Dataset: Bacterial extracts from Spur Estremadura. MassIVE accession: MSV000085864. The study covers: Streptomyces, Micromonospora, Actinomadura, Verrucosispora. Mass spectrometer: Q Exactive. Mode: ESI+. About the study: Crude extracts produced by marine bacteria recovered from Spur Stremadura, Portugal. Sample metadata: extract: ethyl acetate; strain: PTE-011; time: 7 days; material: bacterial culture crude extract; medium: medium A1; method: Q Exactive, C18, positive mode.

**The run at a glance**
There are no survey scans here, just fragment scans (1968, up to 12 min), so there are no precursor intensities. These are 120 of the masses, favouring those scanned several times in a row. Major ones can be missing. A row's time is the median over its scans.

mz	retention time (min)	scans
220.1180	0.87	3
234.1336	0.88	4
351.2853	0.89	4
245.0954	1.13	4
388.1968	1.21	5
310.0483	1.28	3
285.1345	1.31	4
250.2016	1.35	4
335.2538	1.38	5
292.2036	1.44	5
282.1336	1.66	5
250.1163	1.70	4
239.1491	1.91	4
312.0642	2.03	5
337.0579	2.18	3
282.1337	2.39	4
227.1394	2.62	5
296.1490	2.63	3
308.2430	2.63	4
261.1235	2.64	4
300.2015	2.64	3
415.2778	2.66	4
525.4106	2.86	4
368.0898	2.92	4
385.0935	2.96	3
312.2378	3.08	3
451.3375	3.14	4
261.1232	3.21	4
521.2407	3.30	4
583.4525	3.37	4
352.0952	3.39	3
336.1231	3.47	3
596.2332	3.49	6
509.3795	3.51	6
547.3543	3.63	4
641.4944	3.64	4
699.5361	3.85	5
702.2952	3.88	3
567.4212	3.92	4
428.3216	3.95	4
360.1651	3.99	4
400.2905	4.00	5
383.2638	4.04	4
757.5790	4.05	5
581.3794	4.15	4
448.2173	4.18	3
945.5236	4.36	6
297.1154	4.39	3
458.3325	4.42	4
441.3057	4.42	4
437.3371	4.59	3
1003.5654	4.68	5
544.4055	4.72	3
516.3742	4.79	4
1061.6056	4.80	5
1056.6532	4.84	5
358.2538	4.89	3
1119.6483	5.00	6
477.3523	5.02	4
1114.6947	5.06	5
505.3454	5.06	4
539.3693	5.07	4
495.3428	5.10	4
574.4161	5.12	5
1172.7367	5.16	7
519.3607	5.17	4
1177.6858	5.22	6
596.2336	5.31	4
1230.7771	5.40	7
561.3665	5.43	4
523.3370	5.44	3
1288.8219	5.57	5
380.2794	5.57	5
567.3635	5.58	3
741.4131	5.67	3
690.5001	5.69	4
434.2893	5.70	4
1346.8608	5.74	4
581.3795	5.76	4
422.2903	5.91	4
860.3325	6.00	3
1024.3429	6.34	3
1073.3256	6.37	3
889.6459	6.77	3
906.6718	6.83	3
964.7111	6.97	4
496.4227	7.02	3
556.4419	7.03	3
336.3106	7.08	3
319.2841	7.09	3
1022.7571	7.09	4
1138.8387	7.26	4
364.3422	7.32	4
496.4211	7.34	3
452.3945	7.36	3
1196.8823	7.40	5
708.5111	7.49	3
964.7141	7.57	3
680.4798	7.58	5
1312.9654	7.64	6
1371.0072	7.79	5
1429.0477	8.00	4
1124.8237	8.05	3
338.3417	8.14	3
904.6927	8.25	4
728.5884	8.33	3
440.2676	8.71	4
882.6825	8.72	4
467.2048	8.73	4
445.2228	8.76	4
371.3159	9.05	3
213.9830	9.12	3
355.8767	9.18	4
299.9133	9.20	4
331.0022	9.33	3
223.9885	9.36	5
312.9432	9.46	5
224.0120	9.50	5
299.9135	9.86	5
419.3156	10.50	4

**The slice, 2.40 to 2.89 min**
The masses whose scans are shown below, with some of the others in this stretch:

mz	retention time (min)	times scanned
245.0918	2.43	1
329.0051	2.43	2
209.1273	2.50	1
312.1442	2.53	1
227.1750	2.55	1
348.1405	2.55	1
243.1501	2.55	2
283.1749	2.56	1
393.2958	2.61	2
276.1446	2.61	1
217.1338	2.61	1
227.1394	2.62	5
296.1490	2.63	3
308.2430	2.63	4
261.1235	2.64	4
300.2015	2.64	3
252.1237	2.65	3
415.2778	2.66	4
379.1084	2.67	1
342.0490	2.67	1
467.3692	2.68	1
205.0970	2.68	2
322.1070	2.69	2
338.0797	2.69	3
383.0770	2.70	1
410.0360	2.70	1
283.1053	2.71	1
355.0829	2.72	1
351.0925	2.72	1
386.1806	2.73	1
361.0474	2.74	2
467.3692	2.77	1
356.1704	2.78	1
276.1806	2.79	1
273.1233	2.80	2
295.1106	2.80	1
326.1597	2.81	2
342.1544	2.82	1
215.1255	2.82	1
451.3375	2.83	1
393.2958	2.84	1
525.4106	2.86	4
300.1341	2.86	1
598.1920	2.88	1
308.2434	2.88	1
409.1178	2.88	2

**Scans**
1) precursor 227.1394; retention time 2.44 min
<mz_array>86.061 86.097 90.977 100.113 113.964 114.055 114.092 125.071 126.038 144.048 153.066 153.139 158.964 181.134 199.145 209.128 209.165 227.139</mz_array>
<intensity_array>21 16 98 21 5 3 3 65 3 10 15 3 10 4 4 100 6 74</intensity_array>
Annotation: Ion C11H19N2O3+, likely [M+H]+ of C11H18N2O3; structure open. Confidence 0.96. Likely class: Carboxylic acids and derivatives.
Fragment ions:
  227.139 precursor
  209.128 C11H17N2O2+ (loss of H2O)
  181.134 C10H17N2O+ (loss of CH2O2)
  153.066 C7H9N2O2+ (loss of C4H10O)
  125.071 C6H9N2O+
  100.113 C6H14N+
  86.097 C5H12N+
  86.061 C4H8NO+
Ranked candidates for C11H18N2O3 [M+H]+:
  CC(C)CC1NC(=O)C2C(O)CCN2C1=O: 16%
  cyclo(2-Hydroxy-Pro-Leu), CC(C)CC1NC(=O)C2(O)CCCN2C1=O: 8%
  CC(C)CC1N=C(O)C2CCC(O)N2C1=O: 4%
  none of these: 72%

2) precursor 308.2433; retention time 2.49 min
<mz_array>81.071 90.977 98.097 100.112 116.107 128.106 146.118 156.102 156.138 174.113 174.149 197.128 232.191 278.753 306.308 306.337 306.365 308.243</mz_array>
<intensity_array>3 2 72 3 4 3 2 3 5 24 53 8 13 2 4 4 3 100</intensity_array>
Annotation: Ion C15H34NO5+, likely [M+H]+ of C15H33NO5; structure open. Confidence 0.89. Likely class: Organooxygen compounds.
Fragment ions:
  308.243 precursor
  232.191 C12H26NO3+ (loss of C3H8O2)
  174.149 C9H20NO2+
  156.138 C9H18NO+
  128.106 C7H14NO+
  116.107 C6H14NO+
  98.097 C6H12N+

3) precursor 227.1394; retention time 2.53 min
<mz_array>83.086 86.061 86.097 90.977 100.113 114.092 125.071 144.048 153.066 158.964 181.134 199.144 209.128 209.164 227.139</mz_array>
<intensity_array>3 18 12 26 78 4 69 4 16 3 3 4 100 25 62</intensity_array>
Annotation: Ion C11H19N2O3+, likely [M+H]+ of C11H18N2O3; structure open. Confidence 0.97. Likely class: Carboxylic acids and derivatives.
Fragment ions:
  227.139 precursor
  209.128 C11H17N2O2+ (loss of H2O)
  199.144 C10H19N2O2+ (loss of CO)
  153.066 C7H9N2O2+ (loss of C4H10O)
  125.071 C6H9N2O+
  100.113 C6H14N+
  86.097 C5H12N+
  86.061 C4H8NO+

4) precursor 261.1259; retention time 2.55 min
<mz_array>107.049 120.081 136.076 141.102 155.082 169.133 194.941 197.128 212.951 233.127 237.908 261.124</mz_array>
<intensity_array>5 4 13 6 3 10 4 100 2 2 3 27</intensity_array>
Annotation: Ion C14H17N2O3+, likely [M+H]+ of C14H16N2O3; structure open.

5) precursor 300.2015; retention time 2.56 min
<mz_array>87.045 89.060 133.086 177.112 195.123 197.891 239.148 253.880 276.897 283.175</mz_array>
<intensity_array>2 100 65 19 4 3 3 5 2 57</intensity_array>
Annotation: C12H26O7, seen as [M+NH4]+; assigned to Hexaethylene glycol, OCCOCCOCCOCCOCCOCCO. Confidence 0.94.
Fragment ions:
  283.175 C12H27O7+ (loss of NH3)
  195.123 C8H19O5+
  133.086 C6H13O3+
  89.060 C4H9O2+
Ranked candidates for C12H26O7 [M+NH4]+:
  Hexaethylene glycol, OCCOCCOCCOCCOCCOCCO: 94%
  none of these: 6%

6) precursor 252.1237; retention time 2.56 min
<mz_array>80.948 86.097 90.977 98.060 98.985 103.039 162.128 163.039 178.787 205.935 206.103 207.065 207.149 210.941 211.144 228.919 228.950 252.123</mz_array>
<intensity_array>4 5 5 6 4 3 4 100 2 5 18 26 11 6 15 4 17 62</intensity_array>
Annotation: Best ion formula, uncertain: C13H18NO4+. Confidence 0.78.
Fragment ions:
  252.123 precursor
  207.065 C11H11O4+ (loss of C2H7N)
  163.039 C9H7O3+ (loss of C4H11NO)
  162.128 C11H16N+ (loss of C2H2O4)
  98.060 C5H8NO+
  86.097 C5H12N+

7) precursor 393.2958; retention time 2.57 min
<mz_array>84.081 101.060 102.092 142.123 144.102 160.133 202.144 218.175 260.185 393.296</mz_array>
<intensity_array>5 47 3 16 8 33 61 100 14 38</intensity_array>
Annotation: Candidate ion formulas, none certain: C19H41N2O6+ 0.82. Assuming C19H41N2O6+: peaks explained: 260.185 C13H26NO4+, 218.175 C11H24NO3+, 202.144 C10H20NO3+, 160.133 C8H18NO2+, 144.102 C7H14NO2+, 142.123 C8H16NO+, 101.060 C5H9O2+, 84.081 C5H10N+.

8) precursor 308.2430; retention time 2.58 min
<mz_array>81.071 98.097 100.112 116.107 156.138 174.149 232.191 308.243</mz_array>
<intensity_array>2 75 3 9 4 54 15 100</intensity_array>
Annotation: Composition C15H34NO5+; not identified further. Confidence 0.94. Likely class: Organooxygen compounds.
Fragment ions:
  308.243 precursor
  232.191 C12H26NO3+ (loss of C3H8O2)
  174.149 C9H20NO2+
  156.138 C9H18NO+
  116.107 C6H14NO+
  100.112 C6H14N+
  98.097 C6H12N+

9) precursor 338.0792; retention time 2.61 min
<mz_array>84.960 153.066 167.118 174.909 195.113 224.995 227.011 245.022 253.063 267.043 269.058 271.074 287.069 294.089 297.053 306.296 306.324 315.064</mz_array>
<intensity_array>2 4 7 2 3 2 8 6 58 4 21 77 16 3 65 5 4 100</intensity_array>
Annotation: Likely iron adduct ion: FeC13H20N3O4+. This scan alone may not settle the call. Confidence 0.74.

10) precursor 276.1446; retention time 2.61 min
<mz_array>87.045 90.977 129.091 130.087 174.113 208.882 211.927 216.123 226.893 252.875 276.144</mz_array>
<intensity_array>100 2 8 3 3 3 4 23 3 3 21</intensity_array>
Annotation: [M+H]+ of C12H21NO6, probably 2-[bis(2-acetyloxyethyl)amino]ethyl acetate, CC(=O)OCCN(CCOC(C)=O)CCOC(C)=O. Confidence 0.74. Likely class: Carboxylic acids and derivatives.
Fragment ions:
  276.144 precursor
  216.123 C10H18NO4+ (loss of C2H4O2)
  129.091 C7H13O2+
  87.045 C4H7O2+
Ranked candidates for C12H21NO6 [M+H]+:
  2-[bis(2-acetyloxyethyl)amino]ethyl acetate, CC(=O)OCCN(CCOC(C)=O)CCOC(C)=O: 74%
  none of these: 26%

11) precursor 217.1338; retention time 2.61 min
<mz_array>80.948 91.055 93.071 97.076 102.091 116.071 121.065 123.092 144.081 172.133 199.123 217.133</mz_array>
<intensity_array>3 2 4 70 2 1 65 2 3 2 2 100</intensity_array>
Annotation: Composition C13H17N2O+; not identified further. Confidence 0.98.
Fragment ions:
  217.133 precursor
  144.081 C10H10N+ (loss of C3H7NO)
  121.065 C8H9O+ (loss of C5H8N2)
  97.076 C5H9N2+
  93.071 C7H9+

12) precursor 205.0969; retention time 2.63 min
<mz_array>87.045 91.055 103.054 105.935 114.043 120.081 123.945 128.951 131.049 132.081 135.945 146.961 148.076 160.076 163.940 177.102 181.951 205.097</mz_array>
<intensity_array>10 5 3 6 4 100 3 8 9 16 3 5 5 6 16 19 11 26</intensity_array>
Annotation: Tentatively O=C1CNC(=O)C(Cc2ccccc2)N1 or a related isomer (C11H12N2O2, [M+H]+). Confidence 0.55. Likely class: Carboxylic acids and derivatives.
Fragment ions:
  205.097 precursor
  177.102 C10H13N2O+ (loss of CO)
  160.076 C10H10NO+ (loss of CH3NO)
  148.076 C9H10NO+ (loss of C2H3NO)
  132.081 C9H10N+ (loss of C2H3NO2)
  131.049 C9H7O+ (loss of C2H6N2O)
  120.081 C8H10N+ (loss of C3H3NO2)
  91.055 C7H7+
  87.045 C4H7O2+

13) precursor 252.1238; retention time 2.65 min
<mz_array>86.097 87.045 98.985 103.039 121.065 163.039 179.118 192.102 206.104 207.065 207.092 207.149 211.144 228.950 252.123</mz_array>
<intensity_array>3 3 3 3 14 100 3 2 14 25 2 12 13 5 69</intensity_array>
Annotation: Best ion formula, uncertain: C13H18NO4+. Confidence 0.78.
Fragment ions:
  252.123 precursor
  207.065 C11H11O4+ (loss of C2H7N)
  163.039 C9H7O3+ (loss of C4H11NO)
  121.065 C8H9O+

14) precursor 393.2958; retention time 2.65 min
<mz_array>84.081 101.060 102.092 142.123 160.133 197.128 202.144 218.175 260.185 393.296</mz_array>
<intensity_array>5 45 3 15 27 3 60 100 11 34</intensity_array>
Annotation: Candidate ion formulas, none certain: C19H41N2O6+ 0.82. Assuming C19H41N2O6+: assigned ions: 260.185 C13H26NO4+, 218.175 C11H24NO3+, 202.144 C10H20NO3+, 160.133 C8H18NO2+, 142.123 C8H16NO+, 101.060 C5H9O2+, 84.081 C5H10N+.

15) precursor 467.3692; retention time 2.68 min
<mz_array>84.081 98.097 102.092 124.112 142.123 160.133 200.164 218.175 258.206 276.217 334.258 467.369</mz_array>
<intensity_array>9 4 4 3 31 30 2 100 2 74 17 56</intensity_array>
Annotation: Best ion formula, uncertain: C23H51N2O7+. Confidence 0.66.
Fragment ions:
  467.369 precursor
  334.258 C17H36NO5+
  276.217 C14H30NO4+
  218.175 C11H24NO3+
  160.133 C8H18NO2+
  142.123 C8H16NO+
  102.092 C5H12NO+
  84.081 C5H10N+

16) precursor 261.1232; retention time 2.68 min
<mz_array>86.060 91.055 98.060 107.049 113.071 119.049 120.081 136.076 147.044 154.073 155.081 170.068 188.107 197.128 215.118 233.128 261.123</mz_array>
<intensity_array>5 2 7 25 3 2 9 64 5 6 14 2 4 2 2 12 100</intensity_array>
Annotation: Formula C14H16N2O3, ion [M+H]+. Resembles cyclo(tyrosyl-prolyl) (O=C1C(Cc2ccc(O)cc2)N=C(O)C2CCCN12) but not peak for peak; possibly an isomer. Belongs to Organic acids and derivatives / Carboxylic acids and derivatives.
Fragment ions:
  261.123 precursor
  233.128 C13H17N2O2+ (loss of CO)
  188.107 C12H14NO+ (loss of C2H3NO2)
  155.081 C7H11N2O2+
  147.044 C9H7O2+
  136.076 C8H10NO+
  119.049 C8H7O+
  113.071 C5H9N2O+
  107.049 C7H7O+
  98.060 C5H8NO+

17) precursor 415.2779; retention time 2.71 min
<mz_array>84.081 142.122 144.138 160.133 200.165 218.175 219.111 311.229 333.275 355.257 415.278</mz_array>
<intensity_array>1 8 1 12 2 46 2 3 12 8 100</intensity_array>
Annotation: Best ion formula, uncertain: C19H40N2NaO6+. Confidence 0.50.
Fragment ions:
  415.278 precursor
  355.257 C17H36N2NaO4+ (loss of C2H4O2)
  333.275 C17H37N2O4+ (loss of C2H3NaO2)
  218.175 C11H24NO3+
  160.133 C8H18NO2+
  142.122 C8H16NO+

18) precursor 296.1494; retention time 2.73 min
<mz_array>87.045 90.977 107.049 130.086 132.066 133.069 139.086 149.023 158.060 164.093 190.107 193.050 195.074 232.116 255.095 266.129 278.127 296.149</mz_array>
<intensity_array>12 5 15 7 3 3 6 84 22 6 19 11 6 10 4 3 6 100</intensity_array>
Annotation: Best ion formula, uncertain: C15H22NO5+. Confidence 0.53.
Fragment ions:
  296.149 precursor
  193.050 C10H9O4+
  190.107 C8H16NO4+
  164.093 C6H14NO4+
  158.060 C10H8NO+
  149.023 C8H5O3+
  130.086 C6H12NO2+
  107.049 C7H7O+
  87.045 C4H7O2+

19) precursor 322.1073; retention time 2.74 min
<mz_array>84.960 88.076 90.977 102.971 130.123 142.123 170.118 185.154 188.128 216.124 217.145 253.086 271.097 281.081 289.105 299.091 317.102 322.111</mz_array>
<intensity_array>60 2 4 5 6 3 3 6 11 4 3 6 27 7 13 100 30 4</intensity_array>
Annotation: Likely calcium adduct ion: CaC13H20N3O4+. Confidence 0.53.

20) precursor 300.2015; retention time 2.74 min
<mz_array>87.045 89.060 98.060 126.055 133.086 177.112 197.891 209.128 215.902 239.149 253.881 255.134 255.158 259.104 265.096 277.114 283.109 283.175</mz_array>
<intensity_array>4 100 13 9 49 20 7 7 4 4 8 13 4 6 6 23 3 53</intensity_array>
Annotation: C12H26O7, seen as [M+NH4]+; assigned to Hexaethylene glycol, OCCOCCOCCOCCOCCOCCO. Confidence 0.92. Likely class: Organooxygen compounds.
Fragment ions:
  283.175 C12H27O7+ (loss of NH3)
  133.086 C6H13O3+
  89.060 C4H9O2+
Ranked candidates for C12H26O7 [M+NH4]+:
  Hexaethylene glycol, OCCOCCOCCOCCOCCOCCO: 92%
  none of these: 8%

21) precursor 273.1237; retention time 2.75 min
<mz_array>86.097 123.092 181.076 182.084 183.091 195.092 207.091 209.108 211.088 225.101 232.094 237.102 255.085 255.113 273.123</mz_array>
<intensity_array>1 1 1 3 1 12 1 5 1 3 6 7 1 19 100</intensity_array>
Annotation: Ion C15H17N2O3+, likely [M+H]+ of C15H16N2O3; structure open. Confidence 0.98. Likely class: Harmala alkaloids.
Fragment ions:
  273.123 precursor
  255.113 C15H15N2O2+ (loss of H2O)
  211.088 C13H11N2O+ (loss of C2H6O2)
  209.108 C14H13N2+ (loss of CH2O2 + H2O)
  207.091 C14H11N2+
  195.092 C13H11N2+ (loss of C2H6O3)
  183.091 C12H11N2+ (loss of C3H6O3)
  182.084 C12H10N2+•
  181.076 C12H9N2+ (loss of C3H8O3)
  86.097 C5H12N+
Ranked candidates for C15H16N2O3 [M+H]+:
  OCC(O)C(O)Cc1nccc2c1[nH]c1ccccc12 (in silico): 19%
  4-(9H-Pyrido[3,4-b]indol-1-yl)-1,2,4-butanetriol, OCC(O)CC(O)c1nccc2c1[nH]c1ccccc12: 4%
  none of these: 77%

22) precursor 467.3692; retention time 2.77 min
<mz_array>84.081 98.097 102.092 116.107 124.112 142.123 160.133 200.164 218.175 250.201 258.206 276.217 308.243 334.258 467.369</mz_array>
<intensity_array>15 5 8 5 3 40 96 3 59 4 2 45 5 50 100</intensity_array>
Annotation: Fragments with one fitting formula: 116.107 C6H14NO+, 102.092 C5H12NO+, 98.097 C6H12N+, 84.081 C5H10N+. Commonly read as 84.081 (lysine or pipecolate immonium), though other structures fit. Candidate ion formulas, none certain: C23H51N2O7+ 0.09.

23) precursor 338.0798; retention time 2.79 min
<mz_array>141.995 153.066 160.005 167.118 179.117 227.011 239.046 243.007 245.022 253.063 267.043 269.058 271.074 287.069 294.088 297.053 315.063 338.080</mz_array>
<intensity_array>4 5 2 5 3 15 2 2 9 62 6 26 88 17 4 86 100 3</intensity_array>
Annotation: Likely iron adduct ion: FeC13H20N3O4+. This scan alone may not settle the call. Confidence 0.76.

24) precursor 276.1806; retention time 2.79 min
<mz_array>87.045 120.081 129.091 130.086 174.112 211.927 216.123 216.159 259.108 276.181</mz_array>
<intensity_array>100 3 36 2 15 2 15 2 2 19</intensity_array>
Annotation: Ion C13H26NO5+, likely [M+H]+ of C13H25NO5; structure open. Confidence 0.75.
Fragment ions:
  276.181 precursor
  216.123 C10H18NO4+ (loss of C3H8O)
  174.112 C8H16NO3+
  129.091 C7H13O2+
  87.045 C4H7O2+

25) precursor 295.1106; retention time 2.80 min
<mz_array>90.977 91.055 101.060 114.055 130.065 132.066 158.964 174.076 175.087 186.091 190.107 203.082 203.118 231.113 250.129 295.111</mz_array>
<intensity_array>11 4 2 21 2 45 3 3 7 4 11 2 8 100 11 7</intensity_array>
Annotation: Ion C14H19N2O3S+, likely [M+H]+ of C14H18N2O3S; structure open. Confidence 0.83. Likely class: Carboxylic acids and derivatives. This scan alone may not settle the call.
Fragment ions:
  295.111 precursor
  231.113 C13H15N2O2+ (loss of CH4OS)
  203.118 C12H15N2O+ (loss of C2H4O2S)
  175.087 C10H11N2O+
  132.066 C5H10NO3+
  114.055 C5H8NO2+
  91.055 C7H7+

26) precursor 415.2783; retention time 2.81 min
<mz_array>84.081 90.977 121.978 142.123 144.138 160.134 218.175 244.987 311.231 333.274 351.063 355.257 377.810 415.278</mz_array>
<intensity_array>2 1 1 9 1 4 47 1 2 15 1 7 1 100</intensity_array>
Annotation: Best ion formula, uncertain: C19H40N2NaO6+. Confidence 0.50.
Fragment ions:
  415.278 precursor
  355.257 C17H36N2NaO4+ (loss of C2H4O2)
  333.274 C17H37N2O4+ (loss of C2H3NaO2)
  311.231 C15H32N2NaO3+
  218.175 C11H24NO3+
  160.134 C8H18NO2+
  142.123 C8H16NO+

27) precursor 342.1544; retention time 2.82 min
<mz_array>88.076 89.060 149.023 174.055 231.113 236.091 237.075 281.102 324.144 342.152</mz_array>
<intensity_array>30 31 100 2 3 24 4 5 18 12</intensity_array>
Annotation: Ion C16H24NO7+, likely [M+H]+ of C16H23NO7; structure open. Confidence 1.00.
Fragment ions:
  342.152 precursor
  324.144 C16H22NO6+ (loss of H2O)
  281.102 C14H17O6+ (loss of C2H7NO)
  236.091 C12H14NO4+
  149.023 C8H5O3+
  89.060 C4H9O2+
  88.076 C4H10NO+
Ranked candidates for C16H23NO7 [M+H]+:
  O=C(OCCNCCO)c1ccccc1C(=O)OCCOCCO (in silico): 14%
  O=C(OCCNCCO)c1ccc(C(=O)OCCOCCO)cc1 (in silico): 3%
  none of these: 83%

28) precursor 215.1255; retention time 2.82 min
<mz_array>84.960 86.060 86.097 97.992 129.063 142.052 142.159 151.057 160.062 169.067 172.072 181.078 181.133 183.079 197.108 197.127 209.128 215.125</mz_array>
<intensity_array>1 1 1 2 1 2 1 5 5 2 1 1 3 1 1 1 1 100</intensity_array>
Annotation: Fragments with one fitting formula: 172.072 C6H10N3O3+, 86.097 C5H12N+. Commonly read as 86.097 (leucine or isoleucine immonium), though other structures fit.

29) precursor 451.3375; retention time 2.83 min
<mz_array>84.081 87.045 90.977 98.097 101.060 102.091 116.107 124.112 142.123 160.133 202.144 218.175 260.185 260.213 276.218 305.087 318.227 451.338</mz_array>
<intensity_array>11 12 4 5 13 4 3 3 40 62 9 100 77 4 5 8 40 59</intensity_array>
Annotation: Fragments with one fitting formula: 142.123 C8H16NO+, 101.060 C5H9O2+, 87.045 C4H7O2+, 84.081 C5H10N+. Candidate ion formulas, none certain: C22H47N2O7+ 0.45.

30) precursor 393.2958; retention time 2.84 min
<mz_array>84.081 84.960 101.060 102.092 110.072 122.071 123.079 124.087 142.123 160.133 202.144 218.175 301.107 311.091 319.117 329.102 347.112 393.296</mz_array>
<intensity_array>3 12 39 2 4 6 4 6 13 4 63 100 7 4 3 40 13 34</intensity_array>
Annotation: Fragments with one fitting formula: 124.087 C6H10N3+, 122.071 C6H8N3+, 101.060 C5H9O2+.

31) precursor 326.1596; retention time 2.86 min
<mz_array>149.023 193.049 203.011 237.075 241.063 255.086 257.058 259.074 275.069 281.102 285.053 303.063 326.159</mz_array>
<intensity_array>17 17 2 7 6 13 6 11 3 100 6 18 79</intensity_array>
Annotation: Composition C16H24NO6+; not identified further. Confidence 0.97.
Fragment ions:
  326.159 precursor
  281.102 C14H17O6+ (loss of C2H7N)
  255.086 C12H15O6+ (loss of C4H9N)
  237.075 C12H13O5+ (loss of C4H11NO)
  193.049 C10H9O4+
  149.023 C8H5O3+

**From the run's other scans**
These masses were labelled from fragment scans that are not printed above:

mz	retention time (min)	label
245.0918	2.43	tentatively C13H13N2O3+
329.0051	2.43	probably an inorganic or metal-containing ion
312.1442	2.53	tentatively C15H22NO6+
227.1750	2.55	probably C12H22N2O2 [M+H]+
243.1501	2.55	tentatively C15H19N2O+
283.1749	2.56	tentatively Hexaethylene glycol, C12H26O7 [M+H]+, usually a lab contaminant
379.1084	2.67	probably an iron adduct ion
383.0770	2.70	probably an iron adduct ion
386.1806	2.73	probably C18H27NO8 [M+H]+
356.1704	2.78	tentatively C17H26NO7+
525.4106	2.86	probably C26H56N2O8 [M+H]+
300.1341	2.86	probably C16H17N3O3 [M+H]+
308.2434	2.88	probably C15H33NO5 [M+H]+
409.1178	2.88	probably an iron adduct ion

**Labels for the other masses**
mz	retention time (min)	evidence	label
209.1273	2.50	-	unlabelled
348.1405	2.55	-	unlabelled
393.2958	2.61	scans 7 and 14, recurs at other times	unlabelled (perhaps background, or a peak's tail)
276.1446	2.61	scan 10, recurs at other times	likely 2-[bis(2-acetyloxyethyl)amino]ethyl acetate, C12H21NO6 [M+H]+, usually a lab contaminant (perhaps background, or a peak's tail)
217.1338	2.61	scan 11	C13H17N2O+
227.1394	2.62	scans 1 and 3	probably C11H18N2O3 [M+H]+
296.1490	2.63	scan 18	tentatively C15H22NO5+
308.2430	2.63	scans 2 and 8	probably C15H33NO5 [M+H]+
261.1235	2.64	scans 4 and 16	tentatively cyclo(tyrosyl-prolyl) or an isomer, C14H16N2O3 [M+H]+
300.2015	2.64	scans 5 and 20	Hexaethylene glycol, C12H26O7 [M+NH4]+, usually a lab contaminant
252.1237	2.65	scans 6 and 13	tentatively C13H18NO4+
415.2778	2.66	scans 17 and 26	tentatively C19H40N2NaO6+
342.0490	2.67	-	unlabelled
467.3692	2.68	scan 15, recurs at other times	tentatively C23H51N2O7+ (perhaps background, or a peak's tail)
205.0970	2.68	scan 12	tentatively O=C1CNC(=O)C(Cc2ccccc2)N1 or an isomer, C11H12N2O2 [M+H]+
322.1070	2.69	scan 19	probably a calcium adduct ion
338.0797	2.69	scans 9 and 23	probably an iron adduct ion
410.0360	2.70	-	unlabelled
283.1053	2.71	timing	probably [M+Na]+ of the molecule that gives 261.1235 (tentatively cyclo(tyrosyl-prolyl) or an isomer)
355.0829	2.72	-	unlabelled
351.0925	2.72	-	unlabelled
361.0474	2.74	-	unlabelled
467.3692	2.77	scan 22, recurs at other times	unlabelled (perhaps background, or a peak's tail)
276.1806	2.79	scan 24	probably C13H25NO5 [M+H]+
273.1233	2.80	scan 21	probably C15H16N2O3 [M+H]+
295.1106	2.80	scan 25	probably C14H18N2O3S [M+H]+
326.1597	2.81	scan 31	C16H24NO6+
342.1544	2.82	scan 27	probably C16H23NO7 [M+H]+
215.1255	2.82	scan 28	unlabelled
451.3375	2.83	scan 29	unlabelled
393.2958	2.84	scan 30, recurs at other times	unlabelled (perhaps background, or a peak's tail)
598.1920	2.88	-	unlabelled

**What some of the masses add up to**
- At 2.64 min, 2 masses probably come from one molecule, tentatively cyclo(tyrosyl-prolyl) or an isomer (C14H16N2O3): 261.1235 [M+H]+ and 283.1053 [M+Na]+.